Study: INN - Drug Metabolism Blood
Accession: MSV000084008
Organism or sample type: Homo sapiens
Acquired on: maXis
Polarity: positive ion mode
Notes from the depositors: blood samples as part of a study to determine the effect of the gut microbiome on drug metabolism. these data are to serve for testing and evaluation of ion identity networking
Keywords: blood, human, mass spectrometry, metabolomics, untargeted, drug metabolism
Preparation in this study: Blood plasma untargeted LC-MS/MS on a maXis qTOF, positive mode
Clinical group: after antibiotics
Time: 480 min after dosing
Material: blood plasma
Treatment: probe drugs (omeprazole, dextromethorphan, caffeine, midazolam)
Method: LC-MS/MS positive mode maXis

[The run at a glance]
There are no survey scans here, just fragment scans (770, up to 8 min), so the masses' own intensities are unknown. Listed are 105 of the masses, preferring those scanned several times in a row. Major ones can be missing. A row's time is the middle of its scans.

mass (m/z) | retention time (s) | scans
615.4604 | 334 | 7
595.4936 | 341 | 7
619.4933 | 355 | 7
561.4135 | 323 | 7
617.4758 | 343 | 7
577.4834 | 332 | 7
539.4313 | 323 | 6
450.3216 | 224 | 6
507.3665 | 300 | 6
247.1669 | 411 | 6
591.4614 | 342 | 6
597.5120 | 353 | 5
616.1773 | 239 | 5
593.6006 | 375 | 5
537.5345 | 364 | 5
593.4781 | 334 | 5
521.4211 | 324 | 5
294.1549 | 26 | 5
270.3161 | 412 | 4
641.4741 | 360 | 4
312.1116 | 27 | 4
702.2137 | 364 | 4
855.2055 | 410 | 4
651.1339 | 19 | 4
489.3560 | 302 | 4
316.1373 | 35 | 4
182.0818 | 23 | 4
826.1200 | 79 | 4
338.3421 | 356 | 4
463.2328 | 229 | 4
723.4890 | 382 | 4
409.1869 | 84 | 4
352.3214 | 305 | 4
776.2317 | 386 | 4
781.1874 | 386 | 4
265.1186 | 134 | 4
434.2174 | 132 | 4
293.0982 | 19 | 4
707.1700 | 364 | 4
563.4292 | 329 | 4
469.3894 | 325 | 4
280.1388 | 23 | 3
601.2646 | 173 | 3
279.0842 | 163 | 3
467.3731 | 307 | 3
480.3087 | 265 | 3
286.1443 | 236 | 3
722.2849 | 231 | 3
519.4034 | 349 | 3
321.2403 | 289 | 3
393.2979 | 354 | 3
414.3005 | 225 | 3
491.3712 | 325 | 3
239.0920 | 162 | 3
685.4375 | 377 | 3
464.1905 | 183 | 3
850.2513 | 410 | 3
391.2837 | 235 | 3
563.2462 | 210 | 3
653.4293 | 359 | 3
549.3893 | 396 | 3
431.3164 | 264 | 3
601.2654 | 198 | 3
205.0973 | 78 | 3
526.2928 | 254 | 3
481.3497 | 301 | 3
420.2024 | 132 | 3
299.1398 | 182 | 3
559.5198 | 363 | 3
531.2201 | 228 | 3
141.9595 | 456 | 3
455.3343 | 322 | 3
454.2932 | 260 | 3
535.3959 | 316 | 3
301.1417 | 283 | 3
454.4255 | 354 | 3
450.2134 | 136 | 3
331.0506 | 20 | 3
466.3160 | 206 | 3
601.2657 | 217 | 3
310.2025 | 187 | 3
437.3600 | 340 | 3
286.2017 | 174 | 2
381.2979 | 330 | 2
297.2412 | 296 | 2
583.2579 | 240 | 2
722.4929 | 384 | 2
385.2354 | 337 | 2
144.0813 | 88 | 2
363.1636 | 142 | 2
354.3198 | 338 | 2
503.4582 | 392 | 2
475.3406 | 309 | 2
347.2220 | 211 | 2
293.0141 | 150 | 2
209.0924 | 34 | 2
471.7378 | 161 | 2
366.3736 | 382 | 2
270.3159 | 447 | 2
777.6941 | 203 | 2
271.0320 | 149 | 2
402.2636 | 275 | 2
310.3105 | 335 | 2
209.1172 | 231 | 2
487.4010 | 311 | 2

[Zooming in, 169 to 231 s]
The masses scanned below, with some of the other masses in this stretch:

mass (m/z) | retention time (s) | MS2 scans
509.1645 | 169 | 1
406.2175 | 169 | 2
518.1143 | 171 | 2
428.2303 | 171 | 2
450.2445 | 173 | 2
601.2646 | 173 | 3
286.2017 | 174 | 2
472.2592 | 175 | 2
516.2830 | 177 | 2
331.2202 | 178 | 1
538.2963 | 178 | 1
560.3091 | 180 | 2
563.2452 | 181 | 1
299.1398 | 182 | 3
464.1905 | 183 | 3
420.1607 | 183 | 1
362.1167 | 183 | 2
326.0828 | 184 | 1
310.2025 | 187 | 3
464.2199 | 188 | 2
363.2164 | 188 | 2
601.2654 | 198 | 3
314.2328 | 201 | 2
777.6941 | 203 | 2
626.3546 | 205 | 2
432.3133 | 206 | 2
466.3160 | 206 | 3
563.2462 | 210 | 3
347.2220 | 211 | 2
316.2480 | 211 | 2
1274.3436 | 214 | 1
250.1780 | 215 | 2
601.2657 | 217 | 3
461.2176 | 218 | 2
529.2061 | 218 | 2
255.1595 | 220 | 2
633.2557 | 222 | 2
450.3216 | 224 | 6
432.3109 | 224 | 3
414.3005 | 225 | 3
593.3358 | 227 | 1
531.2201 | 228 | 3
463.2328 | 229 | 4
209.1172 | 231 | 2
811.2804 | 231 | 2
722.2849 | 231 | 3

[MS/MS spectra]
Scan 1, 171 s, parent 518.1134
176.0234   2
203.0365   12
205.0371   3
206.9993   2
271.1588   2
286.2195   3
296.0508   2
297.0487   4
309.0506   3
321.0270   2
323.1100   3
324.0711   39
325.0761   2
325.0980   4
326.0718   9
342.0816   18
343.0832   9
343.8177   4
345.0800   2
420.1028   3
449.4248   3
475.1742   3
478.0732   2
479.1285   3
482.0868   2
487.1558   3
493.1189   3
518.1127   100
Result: [M+H]+ of C24H21ClFN3O7; a weak lead is 1-hydroxymidazolam beta-glucuronide, O=C(O)C1OC(OCc2ncc3n2-c2ccc(Cl)cc2C(c2ccccc2F)=NC3)C(O)C(O)C1O or something close to it.
Peak formulas, by exact mass: 342.0816 = C18H14ClFN3O+ | 518.1127 = C24H22ClFN3O7+ (precursor)

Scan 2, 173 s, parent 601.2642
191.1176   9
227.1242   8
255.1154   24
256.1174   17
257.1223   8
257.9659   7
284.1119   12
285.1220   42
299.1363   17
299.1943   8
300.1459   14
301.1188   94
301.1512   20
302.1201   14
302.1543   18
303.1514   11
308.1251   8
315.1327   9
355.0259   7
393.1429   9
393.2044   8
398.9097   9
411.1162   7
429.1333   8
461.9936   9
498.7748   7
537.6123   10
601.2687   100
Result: Tentative composition C33H37N4O7+. A better scan would help confirm this.
Peak formulas, by exact mass: 191.1176 = C11H15N2O+ | 227.1242 = C7H19N2O6+ | 284.1119 = C13H18NO6+ | 300.1459 = C14H22NO6+ | 301.1188 = C16H17N2O4+ | 301.1512 = C12H21N4O5+ | 303.1514 = C20H19N2O+ | 308.1251 = C14H18N3O5+ | 411.1162 = C21H19N2O7+ | 429.1333 = C26H21O6+

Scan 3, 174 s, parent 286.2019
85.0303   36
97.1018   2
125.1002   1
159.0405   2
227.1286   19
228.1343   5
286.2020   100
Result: Ion formula C15H28NO4+; adduct and structure open. A better scan would help confirm this.
Peak formulas, by exact mass: 85.0303 = C4H5O2+ | 97.1018 = C7H13+ | 227.1286 = C12H19O4+ (loss of C3H9N) | 286.2020 = C15H28NO4+ (precursor)

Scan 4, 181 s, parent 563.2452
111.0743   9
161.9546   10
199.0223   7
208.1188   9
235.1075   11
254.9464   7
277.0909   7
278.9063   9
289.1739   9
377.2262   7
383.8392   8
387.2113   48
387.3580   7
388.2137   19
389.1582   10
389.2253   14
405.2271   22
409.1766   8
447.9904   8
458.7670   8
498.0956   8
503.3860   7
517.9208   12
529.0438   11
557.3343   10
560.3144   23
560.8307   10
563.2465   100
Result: Tentative composition C27H40NaO11+. A better scan would help confirm this.

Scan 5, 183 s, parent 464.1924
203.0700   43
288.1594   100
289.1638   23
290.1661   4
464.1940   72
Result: Likely formula C23H29NO9 ([M+H]+, ion C23H30NO9+).
Peak formulas, by exact mass: 203.0700 = C12H11O3+ | 288.1594 = C17H22NO3+ | 464.1940 = C23H30NO9+ (precursor)
Chance of each structure for C23H29NO9 [M+H]+: COc1cc(C=CC=CC(=O)N2CCCCC2)ccc1OC1OC(C(=O)O)C(O)C(O)C1O (in silico): 0.20 | something else: 0.80

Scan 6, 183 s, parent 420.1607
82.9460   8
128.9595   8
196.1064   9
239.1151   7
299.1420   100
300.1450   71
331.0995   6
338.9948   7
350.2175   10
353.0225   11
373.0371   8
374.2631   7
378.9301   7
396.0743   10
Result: Likely formula C20H25N3O5S ([M+H]+, ion C20H26N3O5S+). A better scan would help confirm this.
Peak formulas, by exact mass: 300.1450 = C18H22NOS+ | 331.0995 = C18H19O4S+ (loss of C2H7N3O)

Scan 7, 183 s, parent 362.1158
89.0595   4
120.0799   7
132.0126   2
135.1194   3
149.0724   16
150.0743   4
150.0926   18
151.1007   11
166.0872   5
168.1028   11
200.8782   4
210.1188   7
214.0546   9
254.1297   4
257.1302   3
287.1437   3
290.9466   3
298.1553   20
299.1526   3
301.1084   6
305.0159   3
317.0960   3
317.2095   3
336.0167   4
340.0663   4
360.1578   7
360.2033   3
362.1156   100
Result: Tentatively Omeprazole sulfone, COc1ccc2nc(S(=O)(=O)Cc3ncc(C)c(OC)c3C)[nH]c2c1 (C17H19N3O4S, [M+H]+).
Peak formulas, by exact mass: 120.0799 = C8H10N+ | 132.0126 = C4H6NO2S+ | 149.0724 = C8H9N2O+ | 150.0926 = C9H12NO+ | 166.0872 = C9H12NO2+ | 168.1028 = C9H14NO2+ | 214.0546 = C9H12NO3S+ | 254.1297 = C15H16N3O+ | 257.1302 = C15H17N2O2+ | 298.1553 = C17H20N3O2+ (loss of O2S) | 317.0960 = C16H17N2O3S+ (loss of CH3NO) | 362.1156 = C17H20N3O4S+ (precursor)
Chance of each structure for C17H19N3O4S [M+H]+: Omeprazole sulfone, COc1ccc2nc(S(=O)(=O)Cc3ncc(C)c(OC)c3C)[nH]c2c1: 0.56 | COc1c(C)cnc(CS(=O)(=O)c2nc3ccccc3n2OC)c1C: 0.07 | something else: 0.37

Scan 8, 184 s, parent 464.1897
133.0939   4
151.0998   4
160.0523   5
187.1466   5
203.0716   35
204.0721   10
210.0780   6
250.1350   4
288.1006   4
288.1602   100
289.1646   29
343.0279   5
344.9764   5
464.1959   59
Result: Likely formula C23H29NO9 ([M+H]+, ion C23H30NO9+).
Peak formulas, by exact mass: 187.1466 = C14H19+ | 203.0716 = C12H11O3+ | 210.0780 = C10H12NO4+ | 288.1602 = C17H22NO3+ | 464.1959 = C23H30NO9+ (precursor)
Chance of each structure for C23H29NO9 [M+H]+: COc1cc(C=CC=CC(=O)N2CCCCC2)ccc1OC1OC(C(=O)O)C(O)C(O)C1O (in silico): 0.20 | something else: 0.80

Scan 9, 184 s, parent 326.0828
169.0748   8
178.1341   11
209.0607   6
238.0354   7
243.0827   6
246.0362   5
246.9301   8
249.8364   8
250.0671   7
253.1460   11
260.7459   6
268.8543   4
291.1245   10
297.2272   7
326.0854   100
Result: Ion formula C18H14ClFN3+; adduct and structure open. A better scan would help confirm this.

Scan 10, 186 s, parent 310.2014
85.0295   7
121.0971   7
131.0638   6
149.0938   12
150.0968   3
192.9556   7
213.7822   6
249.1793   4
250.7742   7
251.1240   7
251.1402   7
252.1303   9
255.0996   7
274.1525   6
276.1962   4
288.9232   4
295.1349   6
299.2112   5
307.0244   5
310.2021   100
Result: Ion formula C17H28NO4+; adduct and structure open. A better scan would help confirm this.

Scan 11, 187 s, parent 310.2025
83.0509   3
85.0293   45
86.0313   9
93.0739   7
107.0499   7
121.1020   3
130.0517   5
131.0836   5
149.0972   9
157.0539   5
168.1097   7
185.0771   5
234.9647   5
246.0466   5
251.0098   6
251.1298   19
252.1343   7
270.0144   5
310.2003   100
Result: Ion formula C17H28NO4+; adduct and structure open.
Peak formulas, by exact mass: 83.0509 = C5H7O+ | 85.0293 = C4H5O2+ | 107.0499 = C7H7O+ | 121.1020 = C9H13+ | 130.0517 = C5H8NO3+ | 149.0972 = C10H13O+ | 251.1298 = C14H19O4+ (loss of C3H9N) | 310.2003 = C17H28NO4+ (precursor)

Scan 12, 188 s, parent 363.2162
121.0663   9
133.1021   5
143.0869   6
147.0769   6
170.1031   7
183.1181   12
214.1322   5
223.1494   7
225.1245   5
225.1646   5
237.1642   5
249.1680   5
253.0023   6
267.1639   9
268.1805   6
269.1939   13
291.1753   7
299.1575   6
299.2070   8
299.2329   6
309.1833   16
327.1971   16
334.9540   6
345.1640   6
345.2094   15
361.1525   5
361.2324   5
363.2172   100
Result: Likely formula C21H30O5 ([M+H]+, ion C21H31O5+).
Peak formulas, by exact mass: 121.0663 = C8H9O+ | 133.1021 = C10H13+ | 143.0869 = C11H11+ | 183.1181 = C14H15+ | 225.1646 = C17H21+ | 237.1642 = C18H21+ | 249.1680 = C12H25O5+ | 269.1939 = C19H25O+ (loss of C2H6O4) | 291.1753 = C21H23O+ | 309.1833 = C21H25O2+ (loss of 3 H2O) | 327.1971 = C21H27O3+ (loss of 2 H2O) | 345.2094 = C21H29O4+ (loss of H2O) | 363.2172 = C21H31O5+ (precursor)
Chance of each structure for C21H30O5 [M+H]+: 18-hydroxycorticosterone, CC12CCC(=O)C=C1CCC1C2C(O)CC2(CO)C(C(=O)CO)CCC12: 0.10 | Hydrocortisone, CC12CCC(=O)C=C1CCC1C2C(O)CC2(C)C1CCC2(O)C(=O)CO: 0.09 | 1alpha-Hydroxycorticosterone, CC12CC(O)C3C(CCC4=CC(=O)CC(O)C43C)C1CCC2C(=O)CO: 0.07 | something else: 0.74

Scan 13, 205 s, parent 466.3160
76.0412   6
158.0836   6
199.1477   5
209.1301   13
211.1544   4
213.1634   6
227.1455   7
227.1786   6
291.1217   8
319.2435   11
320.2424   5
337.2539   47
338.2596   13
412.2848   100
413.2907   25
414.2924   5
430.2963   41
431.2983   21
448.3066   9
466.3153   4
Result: Level 3: C26H43NO6 | [M+H]+ | glycocholic acid or isomer | CC(CCC(=O)NCC(=O)O)C1CCC2C3C(O)CC4CC(O)CCC4(C)C3CC(O)C12C.
Peak formulas, by exact mass: 199.1477 = C15H19+ | 213.1634 = C16H21+ | 227.1455 = C16H19O+ | 227.1786 = C17H23+ | 319.2435 = C24H31+ | 320.2424 = C16H34NO5+ | 337.2539 = C24H33O+ | 412.2848 = C26H38NO3+ (loss of 3 H2O) | 430.2963 = C26H40NO4+ (loss of 2 H2O) | 448.3066 = C26H42NO5+ (loss of H2O) | 466.3153 = C26H44NO6+ (precursor)

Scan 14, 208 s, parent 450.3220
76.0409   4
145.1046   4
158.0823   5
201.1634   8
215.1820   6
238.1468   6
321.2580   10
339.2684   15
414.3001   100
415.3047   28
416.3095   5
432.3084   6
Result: [M+H]+ of C26H43NO5. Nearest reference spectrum Glycoursodeoxycholic acid, CC(CCC(=O)NCC(=O)O)C1CCC2C3C(O)CC4CC(O)CCC4(C)C3CCC12C; the fit is partial, so an isomer is as likely. The isomer glycodeoxycholic acid (CC(CCC(=O)NCC(=O)O)C1CCC2C3CCC4CC(O)CCC4(C)C3CC(O)C12C) fits about as well.
Peak formulas, by exact mass: 158.0823 = C7H12NO3+ | 201.1634 = C15H21+ | 215.1820 = C16H23+ | 238.1468 = C13H20NO3+ | 321.2580 = C24H33+ | 339.2684 = C24H35O+ | 414.3001 = C26H40NO3+ (loss of 2 H2O) | 432.3084 = C26H42NO4+ (loss of H2O)

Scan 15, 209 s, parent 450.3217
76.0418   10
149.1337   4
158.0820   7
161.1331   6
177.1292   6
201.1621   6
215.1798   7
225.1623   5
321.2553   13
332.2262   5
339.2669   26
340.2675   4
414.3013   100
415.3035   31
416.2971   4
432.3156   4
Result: Glycoursodeoxycholic acid, CC(CCC(=O)NCC(=O)O)C1CCC2C3C(O)CC4CC(O)CCC4(C)C3CCC12C or a close isomer (C26H43NO5, [M+H]+).
Peak formulas, by exact mass: 149.1337 = C11H17+ | 158.0820 = C7H12NO3+ | 161.1331 = C12H17+ | 177.1292 = C12H17O+ | 201.1621 = C15H21+ | 215.1798 = C16H23+ | 225.1623 = C17H21+ | 321.2553 = C24H33+ | 332.2262 = C20H30NO3+ | 339.2669 = C24H35O+ | 414.3013 = C26H40NO3+ (loss of 2 H2O) | 432.3156 = C26H42NO4+ (loss of H2O)

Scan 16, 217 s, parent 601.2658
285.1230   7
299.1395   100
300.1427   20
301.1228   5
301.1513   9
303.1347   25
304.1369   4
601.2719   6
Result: Ion formula C33H37N4O7+; adduct and structure open.
Peak formulas, by exact mass: 299.1395 = C17H19N2O3+ | 301.1228 = C21H17O2+ | 301.1513 = C12H21N4O5+ | 303.1347 = C16H19N2O4+ | 601.2719 = C33H37N4O7+ (precursor)

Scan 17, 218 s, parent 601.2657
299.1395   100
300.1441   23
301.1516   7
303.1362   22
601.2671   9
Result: Ion formula C33H37N4O7+; adduct and structure open.
Peak formulas, by exact mass: 299.1395 = C17H19N2O3+ | 301.1516 = C12H21N4O5+ | 601.2671 = C33H37N4O7+ (precursor)

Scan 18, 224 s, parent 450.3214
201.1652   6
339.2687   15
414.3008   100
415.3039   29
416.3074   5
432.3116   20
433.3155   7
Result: Level 2: Glycoursodeoxycholic acid | C26H43NO5 | [M+H]+ | CC(CCC(=O)NCC(=O)O)C1CCC2C3C(O)CC4CC(O)CCC4(C)C3CCC12C Could also be Glycohyodeoxycholic acid (CC(CCC(=O)NCC(=O)O)C1CCC2C3CC(O)C4CC(O)CCC4(C)C3CCC12C).
Peak formulas, by exact mass: 201.1652 = C15H21+ | 339.2687 = C24H35O+ | 414.3008 = C26H40NO3+ (loss of 2 H2O) | 432.3116 = C26H42NO4+ (loss of H2O)

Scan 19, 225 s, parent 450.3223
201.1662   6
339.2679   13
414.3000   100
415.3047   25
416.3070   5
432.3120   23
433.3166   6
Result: C26H43NO5, seen as [M+H]+. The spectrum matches Glycoursodeoxycholic acid, CC(CCC(=O)NCC(=O)O)C1CCC2C3C(O)CC4CC(O)CCC4(C)C3CCC12C (MSI level 2). Ambiguous: Glycohyodeoxycholic acid (CC(CCC(=O)NCC(=O)O)C1CCC2C3CC(O)C4CC(O)CCC4(C)C3CCC12C) fits too.
Peak formulas, by exact mass: 201.1662 = C15H21+ | 339.2679 = C24H35O+ | 414.3000 = C26H40NO3+ (loss of 2 H2O) | 432.3120 = C26H42NO4+ (loss of H2O)

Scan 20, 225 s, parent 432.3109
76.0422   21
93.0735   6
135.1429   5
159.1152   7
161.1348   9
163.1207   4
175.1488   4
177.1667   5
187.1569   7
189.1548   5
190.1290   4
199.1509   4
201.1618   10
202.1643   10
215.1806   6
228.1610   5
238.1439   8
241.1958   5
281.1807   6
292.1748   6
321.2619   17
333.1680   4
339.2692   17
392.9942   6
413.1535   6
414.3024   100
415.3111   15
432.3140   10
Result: This mass peaks at the same time as that of scan 15, and together they fit one molecule, C26H43NO5, as [M+H]+ there and [M+H-H2O]+ here. The ion is then C26H42NO4+.
Peak formulas, by exact mass: 161.1348 = C12H17+ | 175.1488 = C13H19+ | 199.1509 = C15H19+ | 215.1806 = C16H23+ | 228.1610 = C12H22NO3+ | 238.1439 = C13H20NO3+ | 241.1958 = C18H25+ | 321.2619 = C24H33+ | 339.2692 = C24H35O+ (loss of C2H7NO3) | 414.3024 = C26H40NO3+ (loss of H2O) | 432.3140 = C26H42NO4+ (precursor)

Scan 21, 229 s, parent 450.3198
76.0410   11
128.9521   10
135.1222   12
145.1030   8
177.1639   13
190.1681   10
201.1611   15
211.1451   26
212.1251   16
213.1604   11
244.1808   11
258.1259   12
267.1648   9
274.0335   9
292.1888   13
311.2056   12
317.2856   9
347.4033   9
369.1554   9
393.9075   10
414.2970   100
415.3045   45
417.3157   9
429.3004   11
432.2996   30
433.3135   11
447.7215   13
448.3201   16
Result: Tentatively glycodeoxycholic acid, CC(CCC(=O)NCC(=O)O)C1CCC2C3CCC4CC(O)CCC4(C)C3CC(O)C12C (C26H43NO5, [M+H]+). Much of the strong signal is not assigned to this ion.

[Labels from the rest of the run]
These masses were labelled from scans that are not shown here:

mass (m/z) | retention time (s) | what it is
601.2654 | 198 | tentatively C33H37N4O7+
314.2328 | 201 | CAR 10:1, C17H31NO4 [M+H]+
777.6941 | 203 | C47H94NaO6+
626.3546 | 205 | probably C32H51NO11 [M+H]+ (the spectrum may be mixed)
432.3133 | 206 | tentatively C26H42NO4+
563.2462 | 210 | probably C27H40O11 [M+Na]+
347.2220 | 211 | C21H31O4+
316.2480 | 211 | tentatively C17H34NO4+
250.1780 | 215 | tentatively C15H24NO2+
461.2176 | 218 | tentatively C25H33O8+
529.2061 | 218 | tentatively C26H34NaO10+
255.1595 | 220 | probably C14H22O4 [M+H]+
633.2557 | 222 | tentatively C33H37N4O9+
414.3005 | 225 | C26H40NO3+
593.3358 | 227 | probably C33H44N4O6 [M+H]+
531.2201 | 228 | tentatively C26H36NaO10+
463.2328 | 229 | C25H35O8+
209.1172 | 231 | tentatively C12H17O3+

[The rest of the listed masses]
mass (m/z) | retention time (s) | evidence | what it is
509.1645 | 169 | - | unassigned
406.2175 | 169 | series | likely a PEG-type polymer or detergent, one of a series 44.026 Da apart in neutral mass
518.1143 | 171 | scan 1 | tentatively 1-hydroxymidazolam beta-glucuronide or an isomer, C24H21ClFN3O7 [M+H]+
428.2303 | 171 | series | likely a PEG-type polymer or detergent, one of a series 44.026 Da apart in neutral mass
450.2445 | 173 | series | likely a PEG-type polymer or detergent, one of a series 44.026 Da apart in neutral mass
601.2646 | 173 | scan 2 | tentatively C33H37N4O7+
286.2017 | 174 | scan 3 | probably C15H28NO4+
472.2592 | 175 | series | likely a PEG-type polymer or detergent, one of a series 44.026 Da apart in neutral mass
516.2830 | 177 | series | likely a PEG-type polymer or detergent, one of a series 44.026 Da apart in neutral mass
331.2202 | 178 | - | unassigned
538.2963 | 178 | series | likely a PEG-type polymer or detergent, one of a series 44.026 Da apart in neutral mass
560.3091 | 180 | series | likely a PEG-type polymer or detergent, one of a series 44.026 Da apart in neutral mass
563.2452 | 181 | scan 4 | tentatively C27H40NaO11+
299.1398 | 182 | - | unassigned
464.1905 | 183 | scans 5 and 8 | probably C23H29NO9 [M+H]+
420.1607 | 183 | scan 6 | probably C20H25N3O5S [M+H]+
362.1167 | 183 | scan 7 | tentatively Omeprazole sulfone, C17H19N3O4S [M+H]+
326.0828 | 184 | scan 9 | probably C18H14ClFN3+
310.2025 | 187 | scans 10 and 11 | probably C17H28NO4+
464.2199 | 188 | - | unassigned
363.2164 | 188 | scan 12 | probably C21H30O5 [M+H]+
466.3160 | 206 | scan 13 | tentatively glycocholic acid or an isomer, C26H43NO6 [M+H]+
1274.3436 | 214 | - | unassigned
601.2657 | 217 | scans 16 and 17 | C33H37N4O7+
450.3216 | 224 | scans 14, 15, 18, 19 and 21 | Glycoursodeoxycholic acid or an isomer, C26H43NO5 [M+H]+
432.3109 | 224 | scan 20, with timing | probably [M+H-H2O]+ of the molecule that gives 450.3216 (Glycoursodeoxycholic acid or an isomer)
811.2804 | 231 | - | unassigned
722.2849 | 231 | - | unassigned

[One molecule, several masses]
- At 224 s, 2 masses probably come from one molecule, Glycoursodeoxycholic acid or an isomer (C26H43NO5): 450.3216 [M+H]+ and 432.3109 [M+H-H2O]+.